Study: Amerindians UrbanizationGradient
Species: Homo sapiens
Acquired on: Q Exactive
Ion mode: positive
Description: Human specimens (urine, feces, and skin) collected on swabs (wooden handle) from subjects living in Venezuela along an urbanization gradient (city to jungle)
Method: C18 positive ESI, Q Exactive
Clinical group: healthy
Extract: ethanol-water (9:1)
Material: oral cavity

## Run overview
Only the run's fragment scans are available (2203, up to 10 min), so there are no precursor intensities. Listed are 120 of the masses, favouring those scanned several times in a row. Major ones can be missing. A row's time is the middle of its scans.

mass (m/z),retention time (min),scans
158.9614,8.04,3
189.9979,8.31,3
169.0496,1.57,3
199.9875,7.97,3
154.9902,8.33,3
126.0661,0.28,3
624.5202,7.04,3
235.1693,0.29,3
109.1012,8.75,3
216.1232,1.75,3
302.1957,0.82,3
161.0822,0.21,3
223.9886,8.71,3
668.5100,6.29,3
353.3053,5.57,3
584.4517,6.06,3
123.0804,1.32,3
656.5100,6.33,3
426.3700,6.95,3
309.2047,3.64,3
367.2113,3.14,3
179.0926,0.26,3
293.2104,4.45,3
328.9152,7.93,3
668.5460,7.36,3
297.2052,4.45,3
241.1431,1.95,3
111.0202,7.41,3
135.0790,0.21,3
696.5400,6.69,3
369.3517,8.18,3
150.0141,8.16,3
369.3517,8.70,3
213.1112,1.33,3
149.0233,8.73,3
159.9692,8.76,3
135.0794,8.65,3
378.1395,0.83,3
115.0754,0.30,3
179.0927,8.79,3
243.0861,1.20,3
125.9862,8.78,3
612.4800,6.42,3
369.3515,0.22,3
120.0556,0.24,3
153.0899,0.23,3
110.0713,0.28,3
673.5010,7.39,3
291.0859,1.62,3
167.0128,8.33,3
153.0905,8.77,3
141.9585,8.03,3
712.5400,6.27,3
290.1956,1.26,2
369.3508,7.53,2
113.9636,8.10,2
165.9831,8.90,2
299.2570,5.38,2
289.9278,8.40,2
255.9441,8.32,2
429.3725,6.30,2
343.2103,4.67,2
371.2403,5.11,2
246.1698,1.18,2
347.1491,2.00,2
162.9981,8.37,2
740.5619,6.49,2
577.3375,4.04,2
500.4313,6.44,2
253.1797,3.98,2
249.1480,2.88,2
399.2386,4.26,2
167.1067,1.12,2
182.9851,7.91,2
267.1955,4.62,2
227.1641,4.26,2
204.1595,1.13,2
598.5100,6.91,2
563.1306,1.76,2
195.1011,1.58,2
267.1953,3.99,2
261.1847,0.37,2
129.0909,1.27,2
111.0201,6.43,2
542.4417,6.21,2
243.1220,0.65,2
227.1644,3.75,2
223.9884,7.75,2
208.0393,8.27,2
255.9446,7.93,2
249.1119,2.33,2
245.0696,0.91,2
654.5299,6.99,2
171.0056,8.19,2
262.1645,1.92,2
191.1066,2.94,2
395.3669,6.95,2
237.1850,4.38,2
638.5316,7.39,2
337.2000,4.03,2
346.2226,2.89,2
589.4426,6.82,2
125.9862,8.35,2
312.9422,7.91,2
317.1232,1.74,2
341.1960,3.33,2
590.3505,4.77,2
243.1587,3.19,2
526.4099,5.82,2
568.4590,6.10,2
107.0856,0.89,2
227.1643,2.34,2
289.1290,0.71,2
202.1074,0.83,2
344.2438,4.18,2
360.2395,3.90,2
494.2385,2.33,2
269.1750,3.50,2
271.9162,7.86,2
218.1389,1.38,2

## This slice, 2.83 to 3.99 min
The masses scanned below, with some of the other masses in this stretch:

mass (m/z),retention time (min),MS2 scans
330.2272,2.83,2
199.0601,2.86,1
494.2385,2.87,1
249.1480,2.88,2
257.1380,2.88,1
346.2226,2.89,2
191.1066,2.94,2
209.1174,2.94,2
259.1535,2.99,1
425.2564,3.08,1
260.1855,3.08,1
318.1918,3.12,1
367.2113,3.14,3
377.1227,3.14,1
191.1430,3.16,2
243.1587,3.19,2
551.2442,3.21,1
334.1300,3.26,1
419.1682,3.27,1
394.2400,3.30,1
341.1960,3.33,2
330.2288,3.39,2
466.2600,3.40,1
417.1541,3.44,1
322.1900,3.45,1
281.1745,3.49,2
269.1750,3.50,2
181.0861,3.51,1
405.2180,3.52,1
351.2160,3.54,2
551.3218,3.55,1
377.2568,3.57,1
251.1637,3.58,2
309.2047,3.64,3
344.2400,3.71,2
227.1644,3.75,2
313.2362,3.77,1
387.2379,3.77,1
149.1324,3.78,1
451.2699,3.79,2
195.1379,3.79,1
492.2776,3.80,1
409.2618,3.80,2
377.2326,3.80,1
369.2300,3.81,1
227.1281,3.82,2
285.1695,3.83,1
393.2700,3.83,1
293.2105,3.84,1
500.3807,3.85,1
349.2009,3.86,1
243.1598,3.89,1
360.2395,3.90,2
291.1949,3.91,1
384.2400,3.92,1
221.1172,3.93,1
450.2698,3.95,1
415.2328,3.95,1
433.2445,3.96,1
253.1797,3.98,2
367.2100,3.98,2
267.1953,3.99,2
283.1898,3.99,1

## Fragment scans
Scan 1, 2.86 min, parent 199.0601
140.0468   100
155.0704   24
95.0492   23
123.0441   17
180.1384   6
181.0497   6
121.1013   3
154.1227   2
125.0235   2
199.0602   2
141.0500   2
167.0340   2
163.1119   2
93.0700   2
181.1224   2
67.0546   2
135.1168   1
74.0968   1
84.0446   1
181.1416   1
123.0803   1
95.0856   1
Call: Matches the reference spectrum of Syringic acid. Formula C9H10O5, ion [M+H]+, structure C(=O)(O)c1cc(OC)c(O)c(OC)c1.
Annotated peaks:
  199.0602 = C9H11O5+ precursor
  181.0497 = C9H9O4+ (H2O lost)
  167.0340 = C8H7O4+ (CH4O lost)
  155.0704 = C8H11O3+ (CO2 lost)
  140.0468 = C7H8O3+•
  125.0235 = C6H5O3+ (C3H6O2 lost)
  123.0441 = C7H7O2+ (C2H4O3 lost)
  95.0492 = C6H7O+
  67.0546 = C5H7+

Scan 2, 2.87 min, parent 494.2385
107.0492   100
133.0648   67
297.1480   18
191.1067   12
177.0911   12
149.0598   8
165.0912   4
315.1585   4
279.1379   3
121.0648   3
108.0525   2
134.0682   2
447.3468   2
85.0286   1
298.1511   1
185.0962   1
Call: Putatively 1,7-bis(4-hydroxyphenyl)-5-[(2R,3R,4S,5S,6R)-3,4,5-trihydroxy-6-(hydroxymethyl)oxan-2-yl]oxyheptan-3-one (C25H32O9, [M+NH4]+): O=C(CCc1ccc(O)cc1)CC(CCc1ccc(O)cc1)OC1OC(CO)C(O)C(O)C1O A positional isomer or stereoisomer could give the same spectrum.
Annotated peaks:
  315.1585 = C19H23O4+
  297.1480 = C19H21O3+
  191.1067 = C12H15O2+
  177.0911 = C11H13O2+
  165.0912 = C10H13O2+
  149.0598 = C9H9O2+
  133.0648 = C9H9O+
  121.0648 = C8H9O+
  107.0492 = C7H7O+
  85.0286 = C4H5O2+

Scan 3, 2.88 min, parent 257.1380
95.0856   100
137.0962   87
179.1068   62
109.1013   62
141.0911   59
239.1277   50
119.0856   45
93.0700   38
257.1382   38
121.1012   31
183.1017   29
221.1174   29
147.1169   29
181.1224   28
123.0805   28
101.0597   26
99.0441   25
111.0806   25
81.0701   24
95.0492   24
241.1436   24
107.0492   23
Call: C13H21O5+; most likely C13H20O5 as [M+H]+. No structure assigned.
Annotated peaks:
  257.1382 = C13H21O5+ precursor
  239.1277 = C13H19O4+ (H2O lost)
  221.1174 = C13H17O3+ (2 H2O lost)
  183.1017 = C10H15O3+ (C3H6O2 lost)
  181.1224 = C11H17O2+ (C2H4O3 lost)
  179.1068 = C11H15O2+ (C2H6O3 lost)
  147.1169 = C11H15+
  141.0911 = C8H13O2+
  137.0962 = C9H13O+
  119.0856 = C9H11+
  111.0806 = C7H11O+
  109.1013 = C8H13+
  107.0492 = C7H7O+
  101.0597 = C5H9O2+
  99.0441 = C5H7O2+
  95.0856 = C7H11+
  95.0492 = C6H7O+
  93.0700 = C7H9+
  81.0701 = C6H9+

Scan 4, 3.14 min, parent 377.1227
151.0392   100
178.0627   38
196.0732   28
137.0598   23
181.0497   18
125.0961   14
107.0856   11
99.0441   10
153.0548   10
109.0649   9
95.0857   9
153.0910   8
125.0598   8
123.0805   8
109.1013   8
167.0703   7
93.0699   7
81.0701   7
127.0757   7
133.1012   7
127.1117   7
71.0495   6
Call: C19H21O8+; most likely C19H20O8 as [M+H]+. No structure assigned.
Annotated peaks:
  196.0732 = C10H12O4+•
  181.0497 = C9H9O4+
  178.0627 = C10H10O3+•
  167.0703 = C9H11O3+
  153.0910 = C9H13O2+
  153.0548 = C8H9O3+
  151.0392 = C8H7O3+
  137.0598 = C8H9O2+
  127.1117 = C8H15O+
  127.0757 = C7H11O2+
  125.0598 = C7H9O2+
  109.1013 = C8H13+
  109.0649 = C7H9O+
  107.0856 = C8H11+
  99.0441 = C5H7O2+
  95.0857 = C7H11+
  93.0699 = C7H9+
  81.0701 = C6H9+
  71.0495 = C4H7O+

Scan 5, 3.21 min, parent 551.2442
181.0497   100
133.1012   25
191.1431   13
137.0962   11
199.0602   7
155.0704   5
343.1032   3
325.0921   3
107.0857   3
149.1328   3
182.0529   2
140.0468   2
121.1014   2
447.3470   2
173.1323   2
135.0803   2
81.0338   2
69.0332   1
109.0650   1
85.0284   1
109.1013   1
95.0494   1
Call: C28H39O11+; most likely C28H38O11 as [M+H]+. No structure assigned. Class: Tannins.
Annotated peaks:
  199.0602 = C9H11O5+
  191.1431 = C13H19O+
  181.0497 = C9H9O4+
  155.0704 = C8H11O3+
  137.0962 = C9H13O+
Chance of each structure for C28H38O11 [M+H]+:
  COc1cc(C(=O)OCC2OC(OC(C)C=CC3C(C)=CC(=O)CC3(C)C)C(O)C(O)C2O)cc(OC)c1O (in silico), p=0.22
  other, p=0.78

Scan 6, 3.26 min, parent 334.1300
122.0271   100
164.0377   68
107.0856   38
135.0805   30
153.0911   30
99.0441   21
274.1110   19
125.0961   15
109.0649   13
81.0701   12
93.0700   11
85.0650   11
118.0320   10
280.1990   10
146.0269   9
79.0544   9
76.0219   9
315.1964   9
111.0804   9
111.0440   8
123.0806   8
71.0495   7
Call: C14H24NO6S+; most likely C14H23NO6S as [M+H]+. No structure assigned. Class: Carboxylic acids and derivatives.
Annotated peaks:
  274.1110 = C12H20NO4S+ (C2H4O2 lost)
  164.0377 = C5H10NO3S+
  153.0911 = C9H13O2+
  146.0269 = C5H8NO2S+
  122.0271 = C3H8NO2S+
  118.0320 = C4H8NOS+
  111.0804 = C7H11O+
  111.0440 = C6H7O2+
  109.0649 = C7H9O+
  107.0856 = C8H11+
  99.0441 = C5H7O2+
  93.0700 = C7H9+
  85.0650 = C5H9O+
  81.0701 = C6H9+
  79.0544 = C6H7+
  76.0219 = C2H6NS+
  71.0495 = C4H7O+
Chance of each structure for C14H23NO6S [M+H]+:
  CC(=O)NC(CSC1CC(=O)OC1CCCCCO)C(=O)O, p=0.08
  CCCCC(O)C1OC(=O)CC1SCC(NC(C)=O)C(=O)O (in silico), p=0.03
  other, p=0.89

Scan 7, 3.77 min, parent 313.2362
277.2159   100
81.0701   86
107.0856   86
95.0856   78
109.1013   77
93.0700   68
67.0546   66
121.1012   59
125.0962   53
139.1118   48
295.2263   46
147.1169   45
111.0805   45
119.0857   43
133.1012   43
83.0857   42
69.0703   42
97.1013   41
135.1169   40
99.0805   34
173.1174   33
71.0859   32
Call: Level 3: related to FA 18:2;O, with +O (+15.9949 Da). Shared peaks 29, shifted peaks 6. So [M+H]+ of C18H32O4. Reads as an extra oxygen (hydroxylated or oxidized form). Treat the relationship as a lead only.
Annotated peaks:
  295.2263 = C18H31O3+ (H2O lost)
  277.2159 = C18H29O2+ (2 H2O lost)
  147.1169 = C11H15+
  139.1118 = C9H15O+
  135.1169 = C10H15+
  119.0857 = C9H11+
  111.0805 = C7H11O+
  109.1013 = C8H13+
  107.0856 = C8H11+
  99.0805 = C6H11O+
  97.1013 = C7H13+
  95.0856 = C7H11+
  93.0700 = C7H9+
  83.0857 = C6H11+
  81.0701 = C6H9+
  71.0859 = C5H11+
  69.0703 = C5H9+
  67.0546 = C5H7+

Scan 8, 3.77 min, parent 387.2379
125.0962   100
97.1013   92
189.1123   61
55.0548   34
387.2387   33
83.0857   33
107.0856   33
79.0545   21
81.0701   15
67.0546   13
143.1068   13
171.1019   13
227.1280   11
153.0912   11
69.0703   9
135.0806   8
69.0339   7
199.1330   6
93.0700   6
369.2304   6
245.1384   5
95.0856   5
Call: Composition C20H35O7+; not identified further.
Annotated peaks:
  387.2387 = C20H35O7+ precursor
  245.1384 = C12H21O5+
  227.1280 = C12H19O4+
  199.1330 = C11H19O3+
  189.1123 = C9H17O4+
  171.1019 = C9H15O3+
  153.0912 = C9H13O2+
  143.1068 = C8H15O2+
  107.0856 = C8H11+
  97.1013 = C7H13+
  95.0856 = C7H11+
  93.0700 = C7H9+
  83.0857 = C6H11+
  81.0701 = C6H9+
  79.0545 = C6H7+
  69.0703 = C5H9+
  69.0339 = C4H5O+
  67.0546 = C5H7+
  55.0548 = C4H7+

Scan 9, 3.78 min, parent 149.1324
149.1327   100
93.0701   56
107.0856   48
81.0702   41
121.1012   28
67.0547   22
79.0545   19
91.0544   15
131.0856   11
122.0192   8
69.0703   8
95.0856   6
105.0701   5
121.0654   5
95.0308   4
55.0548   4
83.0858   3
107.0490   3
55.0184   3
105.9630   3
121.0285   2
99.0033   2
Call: Composition C11H17+; not identified further.
Annotated peaks:
  149.1327 = C11H17+ precursor
  107.0856 = C8H11+ (C3H6 lost)
  105.0701 = C8H9+ (C3H8 lost)
  95.0856 = C7H11+ (C4H6 lost)
  93.0701 = C7H9+ (C4H8 lost)
  91.0544 = C7H7+ (C4H10 lost)
  83.0858 = C6H11+ (C5H6 lost)
  81.0702 = C6H9+ (C5H8 lost)
  79.0545 = C6H7+ (C5H10 lost)
  69.0703 = C5H9+ (C6H8 lost)
  67.0547 = C5H7+ (C6H10 lost)
  55.0548 = C4H7+ (C7H10 lost)

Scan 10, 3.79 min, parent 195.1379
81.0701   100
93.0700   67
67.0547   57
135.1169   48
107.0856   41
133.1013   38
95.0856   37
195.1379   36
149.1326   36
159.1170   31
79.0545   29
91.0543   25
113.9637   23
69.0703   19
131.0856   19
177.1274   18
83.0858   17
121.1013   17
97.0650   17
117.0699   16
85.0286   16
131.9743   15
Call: Composition C12H19O2+; not identified further.
Annotated peaks:
  195.1379 = C12H19O2+ precursor
  177.1274 = C12H17O+ (H2O lost)
  159.1170 = C12H15+ (2 H2O lost)
  149.1326 = C11H17+ (CH2O2 lost)
  135.1169 = C10H15+ (C2H4O2 lost)
  131.0856 = C10H11+
  117.0699 = C9H9+
  107.0856 = C8H11+ (C4H8O2 lost)
  97.0650 = C6H9O+ (C6H10O lost)
  95.0856 = C7H11+
  93.0700 = C7H9+
  91.0543 = C7H7+
  85.0286 = C4H5O2+
  83.0858 = C6H11+
  81.0701 = C6H9+
  79.0545 = C6H7+
  69.0703 = C5H9+
  67.0547 = C5H7+

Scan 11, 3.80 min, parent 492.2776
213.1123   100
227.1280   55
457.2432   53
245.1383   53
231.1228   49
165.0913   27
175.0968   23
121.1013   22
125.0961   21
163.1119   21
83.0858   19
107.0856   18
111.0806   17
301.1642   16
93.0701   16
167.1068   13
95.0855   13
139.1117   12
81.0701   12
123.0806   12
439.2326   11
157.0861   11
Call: C23H42NO10+; most likely C23H38O10 as [M+NH4]+. No structure assigned.
Annotated peaks:
  457.2432 = C23H37O9+ (H2O + NH3 lost)
  439.2326 = C23H35O8+ (2 H2O + NH3 lost)
  301.1642 = C15H25O6+
  245.1383 = C12H21O5+
  231.1228 = C11H19O5+
  227.1280 = C12H19O4+
  213.1123 = C11H17O4+
  175.0968 = C8H15O4+
  167.1068 = C10H15O2+
  165.0913 = C10H13O2+
  163.1119 = C11H15O+
  157.0861 = C8H13O3+
  139.1117 = C9H15O+
  111.0806 = C7H11O+
  107.0856 = C8H11+
  95.0855 = C7H11+
  93.0701 = C7H9+
  83.0858 = C6H11+
  81.0701 = C6H9+

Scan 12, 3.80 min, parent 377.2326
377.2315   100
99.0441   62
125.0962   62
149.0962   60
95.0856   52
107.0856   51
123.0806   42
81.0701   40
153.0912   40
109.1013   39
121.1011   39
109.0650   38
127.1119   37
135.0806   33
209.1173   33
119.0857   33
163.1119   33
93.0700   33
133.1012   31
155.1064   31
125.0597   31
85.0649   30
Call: Composition C22H33O5+; not identified further.
Annotated peaks:
  377.2315 = C22H33O5+ precursor
  209.1173 = C12H17O3+
  163.1119 = C11H15O+
  155.1064 = C9H15O2+
  153.0912 = C9H13O2+
  127.1119 = C8H15O+
  125.0597 = C7H9O2+
  119.0857 = C9H11+
  109.1013 = C8H13+
  109.0650 = C7H9O+
  107.0856 = C8H11+
  99.0441 = C5H7O2+
  95.0856 = C7H11+
  93.0700 = C7H9+
  85.0649 = C5H9O+
  81.0701 = C6H9+

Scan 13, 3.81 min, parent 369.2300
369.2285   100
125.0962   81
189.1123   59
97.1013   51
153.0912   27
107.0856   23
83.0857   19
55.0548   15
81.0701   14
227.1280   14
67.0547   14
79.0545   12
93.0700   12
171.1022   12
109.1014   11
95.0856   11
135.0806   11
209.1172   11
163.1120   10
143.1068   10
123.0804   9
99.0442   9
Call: Composition C20H33O6+; not identified further.
Annotated peaks:
  369.2285 = C20H33O6+ precursor
  227.1280 = C12H19O4+
  209.1172 = C12H17O3+
  189.1123 = C9H17O4+
  171.1022 = C9H15O3+
  163.1120 = C11H15O+
  153.0912 = C9H13O2+
  143.1068 = C8H15O2+
  109.1014 = C8H13+
  107.0856 = C8H11+
  99.0442 = C5H7O2+
  97.1013 = C7H13+
  95.0856 = C7H11+
  93.0700 = C7H9+
  83.0857 = C6H11+
  81.0701 = C6H9+
  79.0545 = C6H7+
  67.0547 = C5H7+
  55.0548 = C4H7+

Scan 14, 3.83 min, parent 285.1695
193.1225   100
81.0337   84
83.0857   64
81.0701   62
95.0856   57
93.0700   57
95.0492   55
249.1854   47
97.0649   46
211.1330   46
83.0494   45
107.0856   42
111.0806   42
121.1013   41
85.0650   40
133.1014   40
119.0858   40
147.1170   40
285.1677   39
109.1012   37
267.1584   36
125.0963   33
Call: Composition C15H25O5+; not identified further.
Annotated peaks:
  285.1677 = C15H25O5+ precursor
  267.1584 = C15H23O4+ (H2O lost)
  211.1330 = C12H19O3+ (C3H6O2 lost)
  193.1225 = C12H17O2+ (C3H8O3 lost)
  147.1170 = C11H15+
  119.0858 = C9H11+
  111.0806 = C7H11O+
  109.1012 = C8H13+
  107.0856 = C8H11+
  97.0649 = C6H9O+
  95.0856 = C7H11+
  95.0492 = C6H7O+
  93.0700 = C7H9+
  85.0650 = C5H9O+
  83.0857 = C6H11+
  83.0494 = C5H7O+
  81.0701 = C6H9+
  81.0337 = C5H5O+

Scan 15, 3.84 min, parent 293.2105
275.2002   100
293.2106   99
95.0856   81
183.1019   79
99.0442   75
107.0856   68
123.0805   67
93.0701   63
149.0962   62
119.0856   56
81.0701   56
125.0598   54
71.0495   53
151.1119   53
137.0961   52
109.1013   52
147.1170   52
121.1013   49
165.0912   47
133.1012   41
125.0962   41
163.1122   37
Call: Composition C18H29O3+; not identified further.
Annotated peaks:
  293.2106 = C18H29O3+ precursor
  275.2002 = C18H27O2+ (H2O lost)
  183.1019 = C10H15O3+
  165.0912 = C10H13O2+
  163.1122 = C11H15O+
  151.1119 = C10H15O+
  147.1170 = C11H15+
  137.0961 = C9H13O+
  125.0598 = C7H9O2+
  119.0856 = C9H11+
  109.1013 = C8H13+
  107.0856 = C8H11+
  99.0442 = C5H7O2+
  95.0856 = C7H11+
  93.0701 = C7H9+
  81.0701 = C6H9+
  71.0495 = C4H7O+

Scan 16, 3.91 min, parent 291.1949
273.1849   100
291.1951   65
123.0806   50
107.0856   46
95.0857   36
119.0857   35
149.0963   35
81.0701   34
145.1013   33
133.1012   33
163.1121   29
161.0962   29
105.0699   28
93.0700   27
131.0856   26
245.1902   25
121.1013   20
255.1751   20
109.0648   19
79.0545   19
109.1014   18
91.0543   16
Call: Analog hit: FA 18:2;O3 | [M+H-2H2O]+ | delta -2.0157 | -H2. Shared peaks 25, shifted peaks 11. Ion formula C18H27O3+. The formula is firmer than the structure.
Annotated peaks:
  291.1951 = C18H27O3+ precursor
  273.1849 = C18H25O2+ (H2O lost)
  255.1751 = C18H23O+ (2 H2O lost)
  245.1902 = C17H25O+ (CH2O2 lost)
  163.1121 = C11H15O+
  161.0962 = C11H13O+
  145.1013 = C11H13+
  131.0856 = C10H11+
  119.0857 = C9H11+
  109.1014 = C8H13+
  109.0648 = C7H9O+
  107.0856 = C8H11+
  105.0699 = C8H9+
  95.0857 = C7H11+
  93.0700 = C7H9+
  91.0543 = C7H7+
  81.0701 = C6H9+
  79.0545 = C6H7+

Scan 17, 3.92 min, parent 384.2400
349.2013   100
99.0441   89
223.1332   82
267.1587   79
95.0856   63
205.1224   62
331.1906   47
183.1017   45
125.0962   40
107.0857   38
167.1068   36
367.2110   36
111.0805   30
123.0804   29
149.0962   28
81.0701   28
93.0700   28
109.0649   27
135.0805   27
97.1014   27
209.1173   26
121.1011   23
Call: C20H34NO6+; most likely C20H30O6 as [M+NH4]+. No structure assigned.
Annotated peaks:
  367.2110 = C20H31O6+ (NH3 lost)
  349.2013 = C20H29O5+ (H2O + NH3 lost)
  331.1906 = C20H27O4+ (2 H2O + NH3 lost)
  267.1587 = C15H23O4+
  223.1332 = C13H19O3+
  209.1173 = C12H17O3+
  205.1224 = C13H17O2+
  183.1017 = C10H15O3+
  167.1068 = C10H15O2+
  111.0805 = C7H11O+
  109.0649 = C7H9O+
  107.0857 = C8H11+
  99.0441 = C5H7O2+
  97.1014 = C7H13+
  95.0856 = C7H11+
  93.0700 = C7H9+
  81.0701 = C6H9+

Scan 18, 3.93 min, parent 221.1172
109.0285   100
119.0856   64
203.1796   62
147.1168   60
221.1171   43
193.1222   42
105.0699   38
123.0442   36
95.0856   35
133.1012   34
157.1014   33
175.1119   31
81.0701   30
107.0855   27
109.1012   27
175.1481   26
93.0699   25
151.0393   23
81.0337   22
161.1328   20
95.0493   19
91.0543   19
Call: Composition C13H17O3+; not identified further.
Annotated peaks:
  221.1171 = C13H17O3+ precursor
  193.1222 = C12H17O2+ (CO lost)
  175.1119 = C12H15O+ (CH2O2 lost)
  157.1014 = C12H13+ (CH2O2 + H2O lost)
  151.0393 = C8H7O3+ (C5H10 lost)
  147.1168 = C11H15+ (C2H2O3 lost)
  123.0442 = C7H7O2+ (C6H10O lost)
  119.0856 = C9H11+
  109.1012 = C8H13+
  109.0285 = C6H5O2+
  107.0855 = C8H11+
  105.0699 = C8H9+
  95.0856 = C7H11+
  95.0493 = C6H7O+
  93.0699 = C7H9+
  91.0543 = C7H7+
  81.0701 = C6H9+
  81.0337 = C5H5O+
Chance of each structure for C13H18O4 [M+H-H2O]+:
  8-(5-formylfuran-2-yl)octanoic acid, O=Cc1ccc(CCCCCCCC(=O)O)o1, p=0.37
  other, p=0.63

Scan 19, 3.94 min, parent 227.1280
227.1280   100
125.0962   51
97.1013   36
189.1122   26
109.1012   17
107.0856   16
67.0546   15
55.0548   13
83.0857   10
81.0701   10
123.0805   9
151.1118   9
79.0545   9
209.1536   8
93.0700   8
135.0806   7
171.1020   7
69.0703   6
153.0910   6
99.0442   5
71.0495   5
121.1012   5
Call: Composition C12H19O4+; not identified further.
Annotated peaks:
  227.1280 = C12H19O4+ precursor
  189.1122 = C9H17O4+ (C3H2 lost)
  171.1020 = C9H15O3+ (C3H4O lost)
  153.0910 = C9H13O2+ (C3H6O2 lost)
  151.1118 = C10H15O+ (C2H4O3 lost)
  109.1012 = C8H13+
  107.0856 = C8H11+
  99.0442 = C5H7O2+
  97.1013 = C7H13+
  93.0700 = C7H9+
  83.0857 = C6H11+
  81.0701 = C6H9+
  79.0545 = C6H7+
  71.0495 = C4H7O+
  69.0703 = C5H9+
  67.0546 = C5H7+
  55.0548 = C4H7+

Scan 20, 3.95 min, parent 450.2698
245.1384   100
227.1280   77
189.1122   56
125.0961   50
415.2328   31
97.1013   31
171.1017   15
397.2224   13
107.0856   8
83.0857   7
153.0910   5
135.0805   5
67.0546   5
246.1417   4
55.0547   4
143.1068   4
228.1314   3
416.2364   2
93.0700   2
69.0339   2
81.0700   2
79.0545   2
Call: Ion formula probably C21H40NO9+.
Annotated peaks:
  415.2328 = C21H35O8+ (H2O + NH3 lost)
  397.2224 = C21H33O7+ (2 H2O + NH3 lost)
  245.1384 = C12H21O5+
  227.1280 = C12H19O4+
  189.1122 = C9H17O4+
  171.1017 = C9H15O3+
  153.0910 = C9H13O2+
  107.0856 = C8H11+
  97.1013 = C7H13+
  83.0857 = C6H11+
  67.0546 = C5H7+
  55.0547 = C4H7+

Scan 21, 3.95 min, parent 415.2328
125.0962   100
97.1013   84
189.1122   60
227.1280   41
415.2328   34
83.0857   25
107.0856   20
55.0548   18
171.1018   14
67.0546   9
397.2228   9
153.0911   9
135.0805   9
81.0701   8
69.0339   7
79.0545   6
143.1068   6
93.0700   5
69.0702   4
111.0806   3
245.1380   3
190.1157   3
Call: Composition C21H35O8+; not identified further.
Annotated peaks:
  415.2328 = C21H35O8+ precursor
  397.2228 = C21H33O7+ (H2O lost)
  227.1280 = C12H19O4+
  189.1122 = C9H17O4+
  171.1018 = C9H15O3+
  153.0911 = C9H13O2+
  143.1068 = C8H15O2+
  107.0856 = C8H11+
  97.1013 = C7H13+
  93.0700 = C7H9+
  83.0857 = C6H11+
  81.0701 = C6H9+
  79.0545 = C6H7+
  69.0702 = C5H9+
  69.0339 = C4H5O+
  67.0546 = C5H7+
  55.0548 = C4H7+

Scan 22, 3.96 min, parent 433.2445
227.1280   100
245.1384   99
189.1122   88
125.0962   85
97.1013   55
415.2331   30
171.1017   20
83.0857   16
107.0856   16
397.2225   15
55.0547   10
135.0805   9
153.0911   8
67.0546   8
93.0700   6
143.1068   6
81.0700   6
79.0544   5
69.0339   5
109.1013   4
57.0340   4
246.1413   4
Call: Ion formula probably C21H37O9+.
Annotated peaks:
  415.2331 = C21H35O8+ (H2O lost)
  397.2225 = C21H33O7+ (2 H2O lost)
  245.1384 = C12H21O5+
  227.1280 = C12H19O4+
  189.1122 = C9H17O4+
  171.1017 = C9H15O3+
  153.0911 = C9H13O2+
  143.1068 = C8H15O2+
  109.1013 = C8H13+
  107.0856 = C8H11+
  97.1013 = C7H13+
  93.0700 = C7H9+
  83.0857 = C6H11+
  81.0700 = C6H9+
  79.0544 = C6H7+
  69.0339 = C4H5O+
  67.0546 = C5H7+
  57.0340 = C3H5O+
  55.0547 = C4H7+

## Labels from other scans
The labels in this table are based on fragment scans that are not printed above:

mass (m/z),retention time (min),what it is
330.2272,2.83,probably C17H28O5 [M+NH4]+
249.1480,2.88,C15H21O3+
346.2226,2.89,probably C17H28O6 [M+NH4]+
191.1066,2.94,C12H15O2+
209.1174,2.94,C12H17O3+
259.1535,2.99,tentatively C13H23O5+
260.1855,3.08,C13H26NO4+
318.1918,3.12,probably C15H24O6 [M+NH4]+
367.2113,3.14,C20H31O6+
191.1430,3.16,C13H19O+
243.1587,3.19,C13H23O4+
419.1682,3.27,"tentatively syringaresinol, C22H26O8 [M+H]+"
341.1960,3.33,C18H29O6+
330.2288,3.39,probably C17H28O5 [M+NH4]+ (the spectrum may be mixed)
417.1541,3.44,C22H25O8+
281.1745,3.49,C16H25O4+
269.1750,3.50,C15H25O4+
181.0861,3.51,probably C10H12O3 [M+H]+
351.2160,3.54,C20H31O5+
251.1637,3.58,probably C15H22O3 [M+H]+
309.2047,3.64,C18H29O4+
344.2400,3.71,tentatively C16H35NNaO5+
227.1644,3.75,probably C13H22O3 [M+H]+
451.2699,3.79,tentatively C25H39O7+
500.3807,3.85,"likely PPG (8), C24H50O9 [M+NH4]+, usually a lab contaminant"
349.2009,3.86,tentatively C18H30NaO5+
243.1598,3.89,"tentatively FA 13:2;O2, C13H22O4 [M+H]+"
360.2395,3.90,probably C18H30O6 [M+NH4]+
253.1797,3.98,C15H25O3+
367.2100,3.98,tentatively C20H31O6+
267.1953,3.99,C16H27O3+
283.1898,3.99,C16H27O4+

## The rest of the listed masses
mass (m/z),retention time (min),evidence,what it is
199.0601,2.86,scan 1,"putatively Syringic acid, C9H10O5 [M+H]+"
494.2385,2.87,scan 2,"putatively 1,7-bis(4-hydroxyphenyl)-5-[(2R,3R,4S,5S,6R)-3,4,5-trihydroxy-6-(hydroxymethyl)oxan-2-yl]oxyheptan-3-one or an isomer, C25H32O9 [M+NH4]+"
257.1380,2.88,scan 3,probably C13H20O5 [M+H]+
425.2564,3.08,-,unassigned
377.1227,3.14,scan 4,probably C19H20O8 [M+H]+
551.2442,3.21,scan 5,probably C28H38O11 [M+H]+
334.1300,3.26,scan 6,probably C14H23NO6S [M+H]+
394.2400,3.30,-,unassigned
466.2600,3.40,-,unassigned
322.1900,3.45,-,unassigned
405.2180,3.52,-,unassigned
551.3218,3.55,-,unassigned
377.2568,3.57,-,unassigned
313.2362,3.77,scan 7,probably C18H32O4 [M+H]+
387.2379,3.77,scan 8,C20H35O7+
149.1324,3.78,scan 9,C11H17+
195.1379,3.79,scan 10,C12H19O2+
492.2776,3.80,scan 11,probably C23H38O10 [M+NH4]+
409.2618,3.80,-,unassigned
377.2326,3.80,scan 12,C22H33O5+
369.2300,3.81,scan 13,C20H33O6+
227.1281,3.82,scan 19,C12H19O4+
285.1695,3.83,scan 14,C15H25O5+
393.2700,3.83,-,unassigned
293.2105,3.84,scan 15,C18H29O3+
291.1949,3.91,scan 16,C18H27O3+
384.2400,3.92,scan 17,probably C20H30O6 [M+NH4]+
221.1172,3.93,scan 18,C13H17O3+
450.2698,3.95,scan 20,tentatively C21H40NO9+
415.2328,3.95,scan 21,C21H35O8+
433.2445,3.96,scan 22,tentatively C21H37O9+